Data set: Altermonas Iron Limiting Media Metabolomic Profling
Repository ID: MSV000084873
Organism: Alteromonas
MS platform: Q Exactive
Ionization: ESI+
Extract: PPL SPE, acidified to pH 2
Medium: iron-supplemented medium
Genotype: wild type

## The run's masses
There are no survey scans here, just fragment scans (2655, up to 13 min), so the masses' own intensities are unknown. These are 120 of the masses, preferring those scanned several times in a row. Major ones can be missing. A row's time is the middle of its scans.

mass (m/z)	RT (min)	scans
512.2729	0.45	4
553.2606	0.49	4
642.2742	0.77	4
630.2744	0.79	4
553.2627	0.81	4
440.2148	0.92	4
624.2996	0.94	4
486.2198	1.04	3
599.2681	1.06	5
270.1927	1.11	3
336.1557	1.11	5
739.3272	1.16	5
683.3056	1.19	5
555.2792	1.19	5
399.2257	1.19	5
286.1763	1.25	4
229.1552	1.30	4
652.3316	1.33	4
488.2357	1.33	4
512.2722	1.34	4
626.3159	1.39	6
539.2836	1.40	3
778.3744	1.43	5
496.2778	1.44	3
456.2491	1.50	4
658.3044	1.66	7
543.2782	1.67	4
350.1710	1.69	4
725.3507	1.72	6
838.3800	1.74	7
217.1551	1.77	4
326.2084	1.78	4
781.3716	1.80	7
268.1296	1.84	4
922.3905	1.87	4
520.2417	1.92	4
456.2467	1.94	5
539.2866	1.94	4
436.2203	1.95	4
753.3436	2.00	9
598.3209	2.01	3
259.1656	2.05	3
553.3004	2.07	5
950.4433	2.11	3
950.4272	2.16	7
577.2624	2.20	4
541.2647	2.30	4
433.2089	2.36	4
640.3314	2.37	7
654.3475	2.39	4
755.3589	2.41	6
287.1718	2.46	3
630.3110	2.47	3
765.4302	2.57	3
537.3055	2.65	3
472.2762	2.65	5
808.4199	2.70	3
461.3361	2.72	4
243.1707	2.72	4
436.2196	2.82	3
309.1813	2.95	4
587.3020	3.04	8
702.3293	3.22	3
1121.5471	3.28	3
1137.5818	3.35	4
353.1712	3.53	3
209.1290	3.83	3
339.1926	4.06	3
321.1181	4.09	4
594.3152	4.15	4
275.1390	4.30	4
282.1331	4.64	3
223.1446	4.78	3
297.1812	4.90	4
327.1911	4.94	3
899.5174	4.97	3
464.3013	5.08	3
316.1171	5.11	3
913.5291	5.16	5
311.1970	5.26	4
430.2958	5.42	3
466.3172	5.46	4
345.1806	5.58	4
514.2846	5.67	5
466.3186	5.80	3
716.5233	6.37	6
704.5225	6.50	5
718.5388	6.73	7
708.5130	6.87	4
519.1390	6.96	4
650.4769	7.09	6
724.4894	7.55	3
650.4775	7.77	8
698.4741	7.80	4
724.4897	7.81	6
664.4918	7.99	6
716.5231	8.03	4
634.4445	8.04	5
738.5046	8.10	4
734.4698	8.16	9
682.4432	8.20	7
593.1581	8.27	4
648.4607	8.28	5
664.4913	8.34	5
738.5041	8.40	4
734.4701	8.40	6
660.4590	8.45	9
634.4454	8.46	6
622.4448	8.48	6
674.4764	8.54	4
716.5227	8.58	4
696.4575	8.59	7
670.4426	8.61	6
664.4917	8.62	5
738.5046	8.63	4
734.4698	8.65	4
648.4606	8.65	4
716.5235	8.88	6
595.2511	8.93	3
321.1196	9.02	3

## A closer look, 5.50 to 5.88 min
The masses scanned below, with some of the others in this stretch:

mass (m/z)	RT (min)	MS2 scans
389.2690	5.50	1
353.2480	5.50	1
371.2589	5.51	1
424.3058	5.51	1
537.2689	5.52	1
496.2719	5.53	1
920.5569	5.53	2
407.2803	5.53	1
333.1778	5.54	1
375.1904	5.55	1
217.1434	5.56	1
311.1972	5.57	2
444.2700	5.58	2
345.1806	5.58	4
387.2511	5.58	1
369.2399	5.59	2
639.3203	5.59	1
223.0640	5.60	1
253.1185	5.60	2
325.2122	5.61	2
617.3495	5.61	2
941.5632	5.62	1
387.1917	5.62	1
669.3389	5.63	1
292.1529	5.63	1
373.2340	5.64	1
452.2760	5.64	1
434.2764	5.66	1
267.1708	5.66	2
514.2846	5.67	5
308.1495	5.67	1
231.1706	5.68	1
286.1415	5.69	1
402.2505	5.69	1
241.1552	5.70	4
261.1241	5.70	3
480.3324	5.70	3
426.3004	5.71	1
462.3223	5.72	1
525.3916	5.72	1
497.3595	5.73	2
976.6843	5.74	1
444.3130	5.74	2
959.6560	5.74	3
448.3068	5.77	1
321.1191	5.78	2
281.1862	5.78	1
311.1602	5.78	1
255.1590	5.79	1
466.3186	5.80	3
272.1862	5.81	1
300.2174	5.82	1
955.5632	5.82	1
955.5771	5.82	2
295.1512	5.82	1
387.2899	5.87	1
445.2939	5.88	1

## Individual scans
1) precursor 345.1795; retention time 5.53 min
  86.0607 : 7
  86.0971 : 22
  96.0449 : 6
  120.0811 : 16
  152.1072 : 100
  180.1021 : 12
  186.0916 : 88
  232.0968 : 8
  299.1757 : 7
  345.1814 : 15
Assigned product ions: 232.0968 C13H14NO3+, 186.0916 C12H12NO+, 180.1021 C10H14NO2+, 152.1072 C9H14NO+, 120.0811 C8H10N+, 86.0971 C5H12N+. Likely formula C19H24N2O4 ([M+H]+, ion C19H25N2O4+). Likely class: Carboxylic acids and derivatives.

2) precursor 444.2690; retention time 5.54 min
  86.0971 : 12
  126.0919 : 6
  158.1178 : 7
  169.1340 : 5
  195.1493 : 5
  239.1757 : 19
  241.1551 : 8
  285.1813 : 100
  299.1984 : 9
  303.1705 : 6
Assigned ions: 299.1984 C15H27N2O4+, 285.1813 C14H25N2O4+, 239.1757 C13H23N2O2+, 86.0971 C5H12N+. Likely formula C21H37N3O7 ([M+H]+, ion C21H38N3O7+).

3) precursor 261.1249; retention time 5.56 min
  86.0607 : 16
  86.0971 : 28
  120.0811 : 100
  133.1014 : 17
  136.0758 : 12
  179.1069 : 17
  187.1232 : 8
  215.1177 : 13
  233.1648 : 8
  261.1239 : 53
Assigned product ions: 179.1069 C11H15O2+, 120.0811 C8H10N+, 86.0971 C5H12N+. Likely formula C14H16N2O3 ([M+H]+, ion C14H17N2O3+).
Chance of each structure for C14H16N2O3 [M+H]+:
- cyclo(Phe-4-Hyp), O=C1C(Cc2ccccc2)N=C(O)C2CC(O)CN12, p=0.26
- cyclo(-L-Phe-D-6-Hyp), O=C1C(Cc2ccccc2)N=C(O)C2(O)CCCN12, p=0.10
- 3S-hydroxylcyclo(S-Pro-S-Phe), O=C1NC(Cc2ccccc2)C(=O)N2C(O)CCC12, p=0.04
- none of these, p=0.60

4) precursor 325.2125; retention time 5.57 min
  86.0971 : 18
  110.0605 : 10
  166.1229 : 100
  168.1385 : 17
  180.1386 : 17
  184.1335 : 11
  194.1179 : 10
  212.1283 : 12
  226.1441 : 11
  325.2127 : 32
Assigned product ions: 180.1386 C11H18NO+, 168.1385 C10H18NO+, 166.1229 C10H16NO+, 86.0971 C5H12N+. Ion formula C17H29N2O4+; adduct and structure open. Likely class: Carboxylic acids and derivatives.

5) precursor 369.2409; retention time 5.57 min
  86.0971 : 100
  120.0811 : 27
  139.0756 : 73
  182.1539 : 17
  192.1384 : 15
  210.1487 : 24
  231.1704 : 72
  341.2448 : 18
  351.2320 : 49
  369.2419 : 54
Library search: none. No confident formula. By mass alone: 120.0811 C8H10N+, 86.0971 C5H12N+. Commonly read as 120.0811 (phenylalanine immonium), 86.0971 (leucine or isoleucine immonium), though other structures fit.

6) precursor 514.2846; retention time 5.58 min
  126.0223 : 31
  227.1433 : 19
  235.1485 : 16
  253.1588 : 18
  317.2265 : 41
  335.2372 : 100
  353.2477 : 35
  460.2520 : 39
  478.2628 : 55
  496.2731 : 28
Assigned ions: 478.2628 C26H40NO5S+, 335.2372 C24H31O+. Ion formula C26H44NO7S+; adduct and structure open.

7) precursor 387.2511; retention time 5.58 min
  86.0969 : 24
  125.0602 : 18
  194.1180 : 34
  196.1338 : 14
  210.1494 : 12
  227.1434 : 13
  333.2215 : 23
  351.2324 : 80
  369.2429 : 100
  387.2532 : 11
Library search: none. No confident formula. By mass alone: 125.0602 C7H9O2+, 86.0969 C5H12N+. Commonly read as 86.0969 (leucine or isoleucine immonium), though other structures fit.

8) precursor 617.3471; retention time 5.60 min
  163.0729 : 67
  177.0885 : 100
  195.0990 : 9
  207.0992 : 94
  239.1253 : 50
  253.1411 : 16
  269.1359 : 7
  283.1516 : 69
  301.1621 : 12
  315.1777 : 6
Fragment formulas: 207.0992 C8H11N6O+, 195.0990 C7H11N6O+, 177.0885 C7H9N6+, 163.0729 C6H7N6+. Best ion formula, uncertain: C23H45N12O8+.
Chance of each structure for C23H44N12O8 [M+H]+:
- COCN(COC)c1nc(NCNc2nc(N(COC)COC)nc(N(COC)COC)n2)nc(N(COC)COC)n1, p=0.21
- none of these, p=0.79

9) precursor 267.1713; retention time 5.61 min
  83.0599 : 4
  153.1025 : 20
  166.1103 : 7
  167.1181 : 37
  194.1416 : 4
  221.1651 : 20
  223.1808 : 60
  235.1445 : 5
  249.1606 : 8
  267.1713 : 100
Fragments: 223.1808 C13H23N2O+, 221.1651 C13H21N2O+, 167.1181 C9H15N2O+. Ion formula C14H23N2O3+; adduct and structure open.

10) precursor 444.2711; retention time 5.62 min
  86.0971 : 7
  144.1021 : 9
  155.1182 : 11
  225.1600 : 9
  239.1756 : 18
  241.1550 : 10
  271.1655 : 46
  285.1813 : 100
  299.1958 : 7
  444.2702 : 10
Assigned product ions: 285.1813 C14H25N2O4+, 271.1655 C13H23N2O4+, 239.1756 C13H23N2O2+, 155.1182 C8H15N2O+. Best ion formula, uncertain: C21H38N3O7+.

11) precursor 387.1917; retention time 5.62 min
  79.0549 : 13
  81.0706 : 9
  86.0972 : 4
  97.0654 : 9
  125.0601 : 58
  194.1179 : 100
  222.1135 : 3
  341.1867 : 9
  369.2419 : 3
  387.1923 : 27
Likely formula C21H26N2O5 ([M+H]+, ion C21H27N2O5+). Likely class: Carboxylic acids and derivatives.

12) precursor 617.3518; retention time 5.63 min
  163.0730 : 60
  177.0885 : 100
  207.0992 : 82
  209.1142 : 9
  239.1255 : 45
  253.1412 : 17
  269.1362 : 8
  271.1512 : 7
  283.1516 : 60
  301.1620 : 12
Assigned product ions: 269.1362 C10H17N6O3+, 253.1412 C10H17N6O2+, 239.1255 C9H15N6O2+, 207.0992 C8H11N6O+, 177.0885 C7H9N6+, 163.0730 C6H7N6+. Best ion formula, uncertain: C23H45N12O8+.
Chance of each structure for C23H44N12O8 [M+H]+:
- COCN(COC)c1nc(NCNc2nc(N(COC)COC)nc(N(COC)COC)n2)nc(N(COC)COC)n1, p=0.21
- none of these, p=0.79

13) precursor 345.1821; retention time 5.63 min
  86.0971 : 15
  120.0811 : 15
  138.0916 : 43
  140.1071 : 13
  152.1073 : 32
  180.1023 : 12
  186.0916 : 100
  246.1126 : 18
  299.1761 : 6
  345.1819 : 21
Assigned product ions: 186.0916 C12H12NO+, 152.1073 C9H14NO+, 138.0916 C8H12NO+. Likely formula C19H24N2O4 ([M+H]+, ion C19H25N2O4+).

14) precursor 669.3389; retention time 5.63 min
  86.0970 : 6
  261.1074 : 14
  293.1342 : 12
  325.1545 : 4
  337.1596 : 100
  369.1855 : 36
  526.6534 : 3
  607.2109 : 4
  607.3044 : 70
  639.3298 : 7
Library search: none. Candidate ion formulas, none certain: C36H49N2O10+ 0.20. By mass alone: 86.0970 C5H12N+.

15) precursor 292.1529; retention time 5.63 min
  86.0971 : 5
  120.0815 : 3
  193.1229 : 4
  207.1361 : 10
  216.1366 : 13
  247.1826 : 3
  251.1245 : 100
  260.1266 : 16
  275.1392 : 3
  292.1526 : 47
Best ion formula, uncertain: C14H23NNaO4+. This ion alone may not settle the call.

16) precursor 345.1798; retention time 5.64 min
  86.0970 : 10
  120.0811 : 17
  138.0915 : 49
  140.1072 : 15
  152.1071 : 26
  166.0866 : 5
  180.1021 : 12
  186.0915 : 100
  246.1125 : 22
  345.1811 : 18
Peaks explained: 186.0915 C12H12NO+, 138.0915 C8H12NO+. Likely formula C19H24N2O4 ([M+H]+, ion C19H25N2O4+).

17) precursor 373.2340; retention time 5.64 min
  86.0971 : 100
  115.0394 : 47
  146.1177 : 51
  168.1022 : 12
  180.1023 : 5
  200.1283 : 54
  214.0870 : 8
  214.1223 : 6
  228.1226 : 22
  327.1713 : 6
Peaks explained: 200.1283 C10H18NO3+, 86.0971 C5H12N+. Likely formula C18H32N2O6 ([M+H]+, ion C18H33N2O6+).

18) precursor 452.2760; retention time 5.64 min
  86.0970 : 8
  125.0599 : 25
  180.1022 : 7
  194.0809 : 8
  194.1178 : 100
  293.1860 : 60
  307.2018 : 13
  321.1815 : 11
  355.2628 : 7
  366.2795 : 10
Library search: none. Candidate ion formulas, none certain: C23H38N3O6+ 0.79. The first would be C23H37N3O6 as [M+H]+. If C23H38N3O6+: fragment formulas: 307.2018 C17H27N2O3+, 293.1860 C16H25N2O3+, 194.1178 C11H16NO2+, 125.0599 C7H9O2+.

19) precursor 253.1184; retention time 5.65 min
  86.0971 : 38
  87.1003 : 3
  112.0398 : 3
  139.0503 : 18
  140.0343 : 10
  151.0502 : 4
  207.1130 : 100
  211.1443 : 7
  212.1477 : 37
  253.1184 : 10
Assigned product ions: 207.1130 C11H15N2O2+, 151.0502 C7H7N2O2+, 140.0343 C6H6NO3+, 139.0503 C6H7N2O2+, 86.0971 C5H12N+. Likely formula C12H16N2O4 ([M+H]+, ion C12H17N2O4+). Likely class: Carboxylic acids and derivatives.
Chance of each structure for C12H16N2O4 [M+H]+:
- CCC(C)C(NC(=O)c1ncccc1O)C(=O)O, p=0.16
- none of these, p=0.84

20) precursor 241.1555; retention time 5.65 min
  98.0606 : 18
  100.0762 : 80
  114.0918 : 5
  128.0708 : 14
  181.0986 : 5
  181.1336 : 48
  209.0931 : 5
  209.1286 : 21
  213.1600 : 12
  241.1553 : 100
Fragment formulas: 213.1600 C11H21N2O2+, 209.1286 C11H17N2O2+, 181.1336 C10H17N2O+, 128.0708 C6H10NO2+, 100.0762 C5H10NO+, 98.0606 C5H8NO+. Likely formula C12H20N2O3 ([M+H]+, ion C12H21N2O3+). Likely class: Carboxylic acids and derivatives.
Chance of each structure for C12H20N2O3 [M+H]+:
- Gallaecimonamide B, COC12CCCN1C(=O)C(CC(C)C)NC2=O, p=0.21
- Methylcordysinin A, COC1CCC2C(=O)NC(CC(C)C)C(=O)N12, p=0.13
- none of these, p=0.66

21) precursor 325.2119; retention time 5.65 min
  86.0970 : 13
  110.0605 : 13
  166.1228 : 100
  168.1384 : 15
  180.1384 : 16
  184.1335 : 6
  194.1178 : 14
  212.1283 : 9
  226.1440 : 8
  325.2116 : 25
Peaks explained: 194.1178 C11H16NO2+, 180.1384 C11H18NO+, 168.1384 C10H18NO+, 166.1228 C10H16NO+, 110.0605 C6H8NO+, 86.0970 C5H12N+. Ion formula C17H29N2O4+; adduct and structure open. Likely class: Carboxylic acids and derivatives.

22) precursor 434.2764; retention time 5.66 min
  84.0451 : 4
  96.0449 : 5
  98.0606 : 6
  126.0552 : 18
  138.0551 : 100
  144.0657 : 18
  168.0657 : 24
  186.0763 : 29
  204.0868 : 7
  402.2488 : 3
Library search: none. No confident formula. By mass alone: 144.0657 C6H10NO3+, 138.0551 C7H8NO2+, 126.0552 C6H8NO2+, 98.0606 C5H8NO+, 96.0449 C5H6NO+.

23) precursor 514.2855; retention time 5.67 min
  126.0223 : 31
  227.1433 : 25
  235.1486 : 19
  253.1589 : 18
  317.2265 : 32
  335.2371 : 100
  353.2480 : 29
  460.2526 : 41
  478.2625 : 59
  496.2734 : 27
Peaks explained: 478.2625 C26H40NO5S+, 335.2371 C24H31O+. [M+H]+ of C26H43NO7S; best candidate, uncertain: 7-oxo-taurodeoxycholate, CC(CCC(=O)NCCS(=O)(=O)O)C1CCC2C3C(=O)CC4CC(O)CCC4(C)C3CC(O)C12C.
Chance of each structure for C26H43NO7S [M+H]+:
- 7-oxo-taurodeoxycholate, CC(CCC(=O)NCCS(=O)(=O)O)C1CCC2C3C(=O)CC4CC(O)CCC4(C)C3CC(O)C12C, p=0.53
- none of these, p=0.47

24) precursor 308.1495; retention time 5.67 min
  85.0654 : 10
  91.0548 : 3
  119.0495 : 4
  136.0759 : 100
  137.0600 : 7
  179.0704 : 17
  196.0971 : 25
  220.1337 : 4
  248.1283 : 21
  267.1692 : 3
Peaks explained: 248.1283 C14H18NO3+, 196.0971 C10H14NO3+, 179.0704 C10H11O3+, 136.0759 C8H10NO+. Ion formula C16H22NO5+; adduct and structure open.

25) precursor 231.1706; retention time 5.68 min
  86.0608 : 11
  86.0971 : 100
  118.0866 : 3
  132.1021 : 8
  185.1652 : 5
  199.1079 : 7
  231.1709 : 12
Assigned product ions: 86.0971 C5H12N+, 86.0608 C4H8NO+. [M+H]+ of C11H22N2O3; a weak lead is H-Ile-Val-OH, CCC(C)C(N)C(=O)NC(C(=O)O)C(C)C or something close to it. Likely class: Carboxylic acids and derivatives.
Chance of each structure for C11H22N2O3 [M+H]+:
- H-Ile-Val-OH, CCC(C)C(N)C(=O)NC(C(=O)O)C(C)C, p=0.25
- Leucylvaline, CC(C)CC(N)C(=O)NC(C(=O)O)C(C)C, p=0.06
- none of these, p=0.69

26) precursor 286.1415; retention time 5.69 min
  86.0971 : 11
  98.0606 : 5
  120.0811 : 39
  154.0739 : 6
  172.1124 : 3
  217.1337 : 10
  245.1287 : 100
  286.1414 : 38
Ion formula C15H21NNaO3+; adduct and structure open. This ion alone may not settle the call. Much of the strong signal is not assigned to this ion.

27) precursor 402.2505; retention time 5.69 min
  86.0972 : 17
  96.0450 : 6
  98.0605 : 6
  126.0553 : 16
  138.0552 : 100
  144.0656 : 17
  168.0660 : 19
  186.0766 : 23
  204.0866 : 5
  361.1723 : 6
Likely formula C20H35NO7 ([M+H]+, ion C20H36NO7+).

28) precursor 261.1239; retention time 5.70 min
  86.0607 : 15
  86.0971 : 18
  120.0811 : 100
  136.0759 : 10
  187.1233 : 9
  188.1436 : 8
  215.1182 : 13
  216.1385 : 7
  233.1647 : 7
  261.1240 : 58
Ion formula C14H17N2O3+; adduct and structure open.

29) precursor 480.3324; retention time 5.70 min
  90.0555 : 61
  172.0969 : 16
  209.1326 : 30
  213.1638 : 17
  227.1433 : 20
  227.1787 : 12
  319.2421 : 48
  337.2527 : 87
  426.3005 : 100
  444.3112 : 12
Peaks explained: 426.3005 C27H40NO3+, 337.2527 C24H33O+, 319.2421 C24H31+, 90.0555 C3H8NO2+. Putatively Ala-CA (C27H45NO6, [M+H]+): C(CC(=O)NC(C)C(=O)O)C(C)C1CCC2C3C(O)CC4CC(O)CCC4(C)C3CC(O)C12C

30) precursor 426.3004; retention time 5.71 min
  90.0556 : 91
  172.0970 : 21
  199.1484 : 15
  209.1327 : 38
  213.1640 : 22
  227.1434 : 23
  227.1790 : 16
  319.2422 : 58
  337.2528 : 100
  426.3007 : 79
Fragment formulas: 337.2528 C24H33O+, 319.2422 C24H31+, 90.0556 C3H8NO2+. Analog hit: Ala-DCA | CC(NC(=O)CCC(C)C1CCC2C3CCC4CC(O)CCC4(C)C3CC(O)C12C)C(=O)O | [M+H-2H2O]+ | delta -2.0157 | -H2. Ion formula C27H40NO3+. The formula is firmer than the structure.

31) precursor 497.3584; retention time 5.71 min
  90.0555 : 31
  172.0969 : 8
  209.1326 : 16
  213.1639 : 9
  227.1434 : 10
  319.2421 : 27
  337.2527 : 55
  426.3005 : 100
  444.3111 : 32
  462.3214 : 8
Elutes with scan 29, and together they fit one molecule, C27H45NO6, as [M+H]+ there and [M+NH4]+ here. Without that clue: Fragments: 444.3111 C27H42NO4+, 426.3005 C27H40NO3+, 337.2527 C24H33O+. [M+NH4]+ of C27H45NO6; a weak lead is CC(CCC(=O)NCCC(=O)O)C1CCC2C3C(O)CC4CC(O)CCC4(C)C3CC(O)C12C or something close to it.

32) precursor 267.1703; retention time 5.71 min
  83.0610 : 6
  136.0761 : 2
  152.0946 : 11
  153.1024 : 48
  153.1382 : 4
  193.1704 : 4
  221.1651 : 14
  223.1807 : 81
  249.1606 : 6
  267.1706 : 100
Assigned product ions: 249.1606 C14H21N2O2+, 223.1807 C13H23N2O+, 221.1651 C13H21N2O+, 153.1024 C8H13N2O+. Likely formula C14H22N2O3 ([M+H]+, ion C14H23N2O3+).

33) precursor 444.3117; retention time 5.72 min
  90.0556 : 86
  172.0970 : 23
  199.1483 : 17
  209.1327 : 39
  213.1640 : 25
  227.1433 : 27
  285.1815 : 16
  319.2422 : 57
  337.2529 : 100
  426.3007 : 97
Comes out with scan 29, and the two masses fit one molecule, C27H45NO6, as [M+H]+ there and [M+H-2H2O]+ here. That would make the ion C27H42NO4+.

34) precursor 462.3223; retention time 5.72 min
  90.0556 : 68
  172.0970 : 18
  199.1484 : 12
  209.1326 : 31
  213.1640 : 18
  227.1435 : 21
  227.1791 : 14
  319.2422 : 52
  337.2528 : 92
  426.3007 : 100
Elutes with scan 29, and together they fit one molecule, C27H45NO6, as [M+H]+ there and [M+H-H2O]+ here. The ion is then C27H44NO5+.

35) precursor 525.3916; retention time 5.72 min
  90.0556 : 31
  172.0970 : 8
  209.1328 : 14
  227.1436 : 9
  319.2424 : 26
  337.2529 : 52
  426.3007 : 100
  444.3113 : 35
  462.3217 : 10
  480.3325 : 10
Fragments: 480.3325 C27H46NO6+, 462.3217 C27H44NO5+, 444.3113 C27H42NO4+, 426.3007 C27H40NO3+, 209.1328 C16H17+, 90.0556 C3H8NO2+. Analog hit: Cholylsarcosine | CC(CCC(=O)N(C)CC(=O)O)C1CCC2C3C(O)CC4CC(O)CCC4(C)C3CC(O)C12C | [M+NH4]+ | delta +28.0313 | +C2H4. Formula C29H49NO6, [M+NH4]+. The link is tentative.

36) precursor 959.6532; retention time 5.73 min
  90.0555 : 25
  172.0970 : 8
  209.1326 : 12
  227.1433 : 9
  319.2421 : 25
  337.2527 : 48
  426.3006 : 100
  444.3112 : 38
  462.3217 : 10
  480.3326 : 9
Appears at about the same time as scan 29, and together they fit one molecule, C27H45NO6, as [M+H]+ there and [2M+H]+ here. The ion is then C54H91N2O12+.
Chance of each structure for C27H45NO6 [2M+H]+:
- Ala-CA, CC(NC(=O)CCC(C)C1CCC2C3C(O)CC4CC(O)CCC4(C)C3CC(O)C12C)C(=O)O, p=0.20
- Cholylsarcosine, CC(CCC(=O)N(C)CC(=O)O)C1CCC2C3C(O)CC4CC(O)CCC4(C)C3CC(O)C12C, p=0.05
- none of these, p=0.75

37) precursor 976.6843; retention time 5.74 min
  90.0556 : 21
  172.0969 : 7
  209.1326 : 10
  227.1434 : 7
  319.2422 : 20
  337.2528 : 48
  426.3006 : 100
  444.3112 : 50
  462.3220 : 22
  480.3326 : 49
Elutes with scan 29, and the two masses fit one molecule, C27H45NO6, as [M+H]+ there and [2M+NH4]+ here. That would make the ion C54H94N3O12+.

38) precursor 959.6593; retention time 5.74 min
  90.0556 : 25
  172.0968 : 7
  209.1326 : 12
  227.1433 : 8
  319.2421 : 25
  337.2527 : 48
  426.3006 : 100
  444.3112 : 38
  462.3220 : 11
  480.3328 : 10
Appears at about the same time as scan 29, and the two masses fit one molecule, C27H45NO6, as [M+H]+ there and [2M+H]+ here. The ion is then C54H91N2O12+.
Chance of each structure for C27H45NO6 [2M+H]+:
- Ala-CA, CC(NC(=O)CCC(C)C1CCC2C3C(O)CC4CC(O)CCC4(C)C3CC(O)C12C)C(=O)O, p=0.20
- Cholylsarcosine, CC(CCC(=O)N(C)CC(=O)O)C1CCC2C3C(O)CC4CC(O)CCC4(C)C3CC(O)C12C, p=0.05
- none of these, p=0.75

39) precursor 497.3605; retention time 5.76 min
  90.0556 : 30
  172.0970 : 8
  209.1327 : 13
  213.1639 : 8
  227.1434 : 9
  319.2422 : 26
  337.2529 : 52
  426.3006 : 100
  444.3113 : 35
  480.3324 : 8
Comes out with scan 29, and together they fit one molecule, C27H45NO6, as [M+H]+ there and [M+NH4]+ here. Without that clue: Assigned ions: 444.3113 C27H42NO4+, 426.3006 C27H40NO3+, 337.2529 C24H33O+, 319.2422 C24H31+, 209.1327 C16H17+, 90.0556 C3H8NO2+. [M+NH4]+ of C27H45NO6; a weak lead is CC(CCC(=O)NCCC(=O)O)C1CCC2C3C(O)CC4CC(O)CCC4(C)C3CC(O)C12C or something close to it.

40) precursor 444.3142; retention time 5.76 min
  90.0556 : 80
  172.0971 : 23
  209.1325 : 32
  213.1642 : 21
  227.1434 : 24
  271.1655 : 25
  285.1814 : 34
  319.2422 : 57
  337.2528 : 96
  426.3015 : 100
Comes out with scan 29, and the two masses fit one molecule, C27H45NO6, as [M+H]+ there and [M+H-2H2O]+ here. Assigned product ions: 426.3015 C27H40NO3+, 337.2528 C24H33O+, 319.2422 C24H31+, 90.0556 C3H8NO2+. [M+H-2H2O]+ of C27H45NO6; probably Ala-CA, CC(NC(=O)CCC(C)C1CCC2C3C(O)CC4CC(O)CCC4(C)C3CC(O)C12C)C(=O)O or a near isomer.
Chance of each structure for C27H45NO6 [M+H-2H2O]+:
- Ala-CA, CC(NC(=O)CCC(C)C1CCC2C3C(O)CC4CC(O)CCC4(C)C3CC(O)C12C)C(=O)O, p=0.45
- Cholylsarcosine, CC(CCC(=O)N(C)CC(=O)O)C1CCC2C3C(O)CC4CC(O)CCC4(C)C3CC(O)C12C, p=0.16
- none of these, p=0.39

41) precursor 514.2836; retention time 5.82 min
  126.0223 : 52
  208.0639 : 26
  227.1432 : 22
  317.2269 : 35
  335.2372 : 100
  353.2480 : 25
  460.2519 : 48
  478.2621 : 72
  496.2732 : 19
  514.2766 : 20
Peaks explained: 478.2621 C26H40NO5S+, 335.2372 C24H31O+, 126.0223 C2H8NO3S+. [M+H]+ of C26H43NO7S; best candidate, uncertain: 7-oxo-taurodeoxycholate, CC(CCC(=O)NCCS(=O)(=O)O)C1CCC2C3C(=O)CC4CC(O)CCC4(C)C3CC(O)C12C. Likely class: Steroids and steroid derivatives.
Chance of each structure for C26H43NO7S [M+H]+:
- 7-oxo-taurodeoxycholate, CC(CCC(=O)NCCS(=O)(=O)O)C1CCC2C3C(=O)CC4CC(O)CCC4(C)C3CC(O)C12C, p=0.54
- none of these, p=0.46

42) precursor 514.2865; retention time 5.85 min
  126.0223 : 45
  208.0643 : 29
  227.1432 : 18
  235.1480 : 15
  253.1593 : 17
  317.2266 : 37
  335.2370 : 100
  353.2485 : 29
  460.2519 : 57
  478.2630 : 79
Peaks explained: 478.2630 C26H40NO5S+, 460.2519 C26H38NO4S+, 335.2370 C24H31O+, 126.0223 C2H8NO3S+. [M+H]+ of C26H43NO7S; best candidate, uncertain: 7-oxo-taurodeoxycholate, CC(CCC(=O)NCCS(=O)(=O)O)C1CCC2C3C(=O)CC4CC(O)CCC4(C)C3CC(O)C12C. Likely class: Steroids and steroid derivatives.
Chance of each structure for C26H43NO7S [M+H]+:
- 7-oxo-taurodeoxycholate, CC(CCC(=O)NCCS(=O)(=O)O)C1CCC2C3C(=O)CC4CC(O)CCC4(C)C3CC(O)C12C, p=0.53
- none of these, p=0.47

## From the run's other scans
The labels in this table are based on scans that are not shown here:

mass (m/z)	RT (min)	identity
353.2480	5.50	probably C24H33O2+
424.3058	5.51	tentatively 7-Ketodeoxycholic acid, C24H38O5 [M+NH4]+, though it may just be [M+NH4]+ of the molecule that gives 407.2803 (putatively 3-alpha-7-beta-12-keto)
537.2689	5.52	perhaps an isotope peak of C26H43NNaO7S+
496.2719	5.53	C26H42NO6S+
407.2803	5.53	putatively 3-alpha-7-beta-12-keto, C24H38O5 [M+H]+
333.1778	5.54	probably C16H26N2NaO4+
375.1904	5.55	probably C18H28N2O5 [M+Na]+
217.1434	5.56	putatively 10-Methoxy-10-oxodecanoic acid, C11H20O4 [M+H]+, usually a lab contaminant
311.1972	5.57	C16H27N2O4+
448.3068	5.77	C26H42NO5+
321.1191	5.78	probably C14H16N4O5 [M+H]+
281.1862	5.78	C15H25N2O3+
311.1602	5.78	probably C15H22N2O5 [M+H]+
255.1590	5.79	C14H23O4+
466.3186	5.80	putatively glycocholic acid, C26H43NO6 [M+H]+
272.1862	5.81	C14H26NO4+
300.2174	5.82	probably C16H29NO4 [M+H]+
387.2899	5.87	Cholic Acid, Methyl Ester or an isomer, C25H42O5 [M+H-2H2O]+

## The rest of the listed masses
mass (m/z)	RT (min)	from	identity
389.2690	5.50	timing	probably [M+H-H2O]+ of the molecule that gives 407.2803 (putatively 3-alpha-7-beta-12-keto)
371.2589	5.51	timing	probably [M+H-2H2O]+ of the molecule that gives 407.2803 (putatively 3-alpha-7-beta-12-keto)
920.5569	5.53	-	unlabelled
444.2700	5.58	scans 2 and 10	probably C21H37N3O7 [M+H]+
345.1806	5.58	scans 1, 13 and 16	probably C19H24N2O4 [M+H]+
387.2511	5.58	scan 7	unlabelled
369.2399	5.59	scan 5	unlabelled
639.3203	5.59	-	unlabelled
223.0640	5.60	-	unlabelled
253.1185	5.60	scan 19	probably C12H16N2O4 [M+H]+
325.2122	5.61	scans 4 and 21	C17H29N2O4+
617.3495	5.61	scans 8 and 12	tentatively C23H45N12O8+
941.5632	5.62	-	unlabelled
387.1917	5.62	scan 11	probably C21H26N2O5 [M+H]+
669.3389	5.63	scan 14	unlabelled
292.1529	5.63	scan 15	tentatively C14H23NNaO4+
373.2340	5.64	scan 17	probably C18H32N2O6 [M+H]+
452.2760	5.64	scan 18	unlabelled
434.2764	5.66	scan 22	unlabelled
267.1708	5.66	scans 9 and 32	probably C14H22N2O3 [M+H]+
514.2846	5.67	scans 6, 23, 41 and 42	tentatively 7-oxo-taurodeoxycholate, C26H43NO7S [M+H]+
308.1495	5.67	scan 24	C16H22NO5+
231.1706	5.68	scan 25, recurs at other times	tentatively H-Ile-Val-OH or an isomer, C11H22N2O3 [M+H]+ (perhaps background, or a peak's tail)
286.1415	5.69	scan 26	probably C15H21NNaO3+ (the spectrum may be mixed)
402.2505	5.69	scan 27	probably C20H35NO7 [M+H]+
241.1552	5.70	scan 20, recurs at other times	probably C12H20N2O3 [M+H]+ (perhaps background, or a peak's tail)
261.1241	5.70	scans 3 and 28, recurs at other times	probably C14H16N2O3 [M+H]+ (perhaps background, or a peak's tail)
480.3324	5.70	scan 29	putatively Ala-CA, C27H45NO6 [M+H]+
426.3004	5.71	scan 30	C27H40NO3+
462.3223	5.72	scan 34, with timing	probably [M+H-H2O]+ of the molecule that gives 480.3324 (putatively Ala-CA)
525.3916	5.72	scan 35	probably C29H49NO6 [M+NH4]+
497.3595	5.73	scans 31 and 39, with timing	tentatively CC(CCC(=O)NCCC(=O)O)C1CCC2C3C(O)CC4CC(O)CCC4(C)C3CC(O)C12C or an isomer, C27H45NO6 [M+NH4]+, though it may just be [M+NH4]+ of the molecule that gives 480.3324 (putatively Ala-CA)
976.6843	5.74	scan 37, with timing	probably [2M+NH4]+ of the molecule that gives 480.3324 (putatively Ala-CA)
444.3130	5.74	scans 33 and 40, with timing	probably [M+H-2H2O]+ of the molecule that gives 480.3324 (putatively Ala-CA)
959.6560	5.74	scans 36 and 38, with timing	probably [2M+H]+ of the molecule that gives 480.3324 (putatively Ala-CA)
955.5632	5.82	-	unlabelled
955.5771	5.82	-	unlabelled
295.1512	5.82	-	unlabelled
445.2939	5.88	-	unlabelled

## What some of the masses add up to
- At 5.53 min, 3 masses probably come from one molecule, putatively 3-alpha-7-beta-12-keto (C24H38O5): 407.2803 [M+H]+, 389.2690 [M+H-H2O]+ and 371.2589 [M+H-2H2O]+.
- At 5.70 min, 5 masses probably come from one molecule, putatively Ala-CA (C27H45NO6): 480.3324 [M+H]+, 462.3223 [M+H-H2O]+, 444.3130 [M+H-2H2O]+, 959.6560 [2M+H]+ and 976.6843 [2M+NH4]+.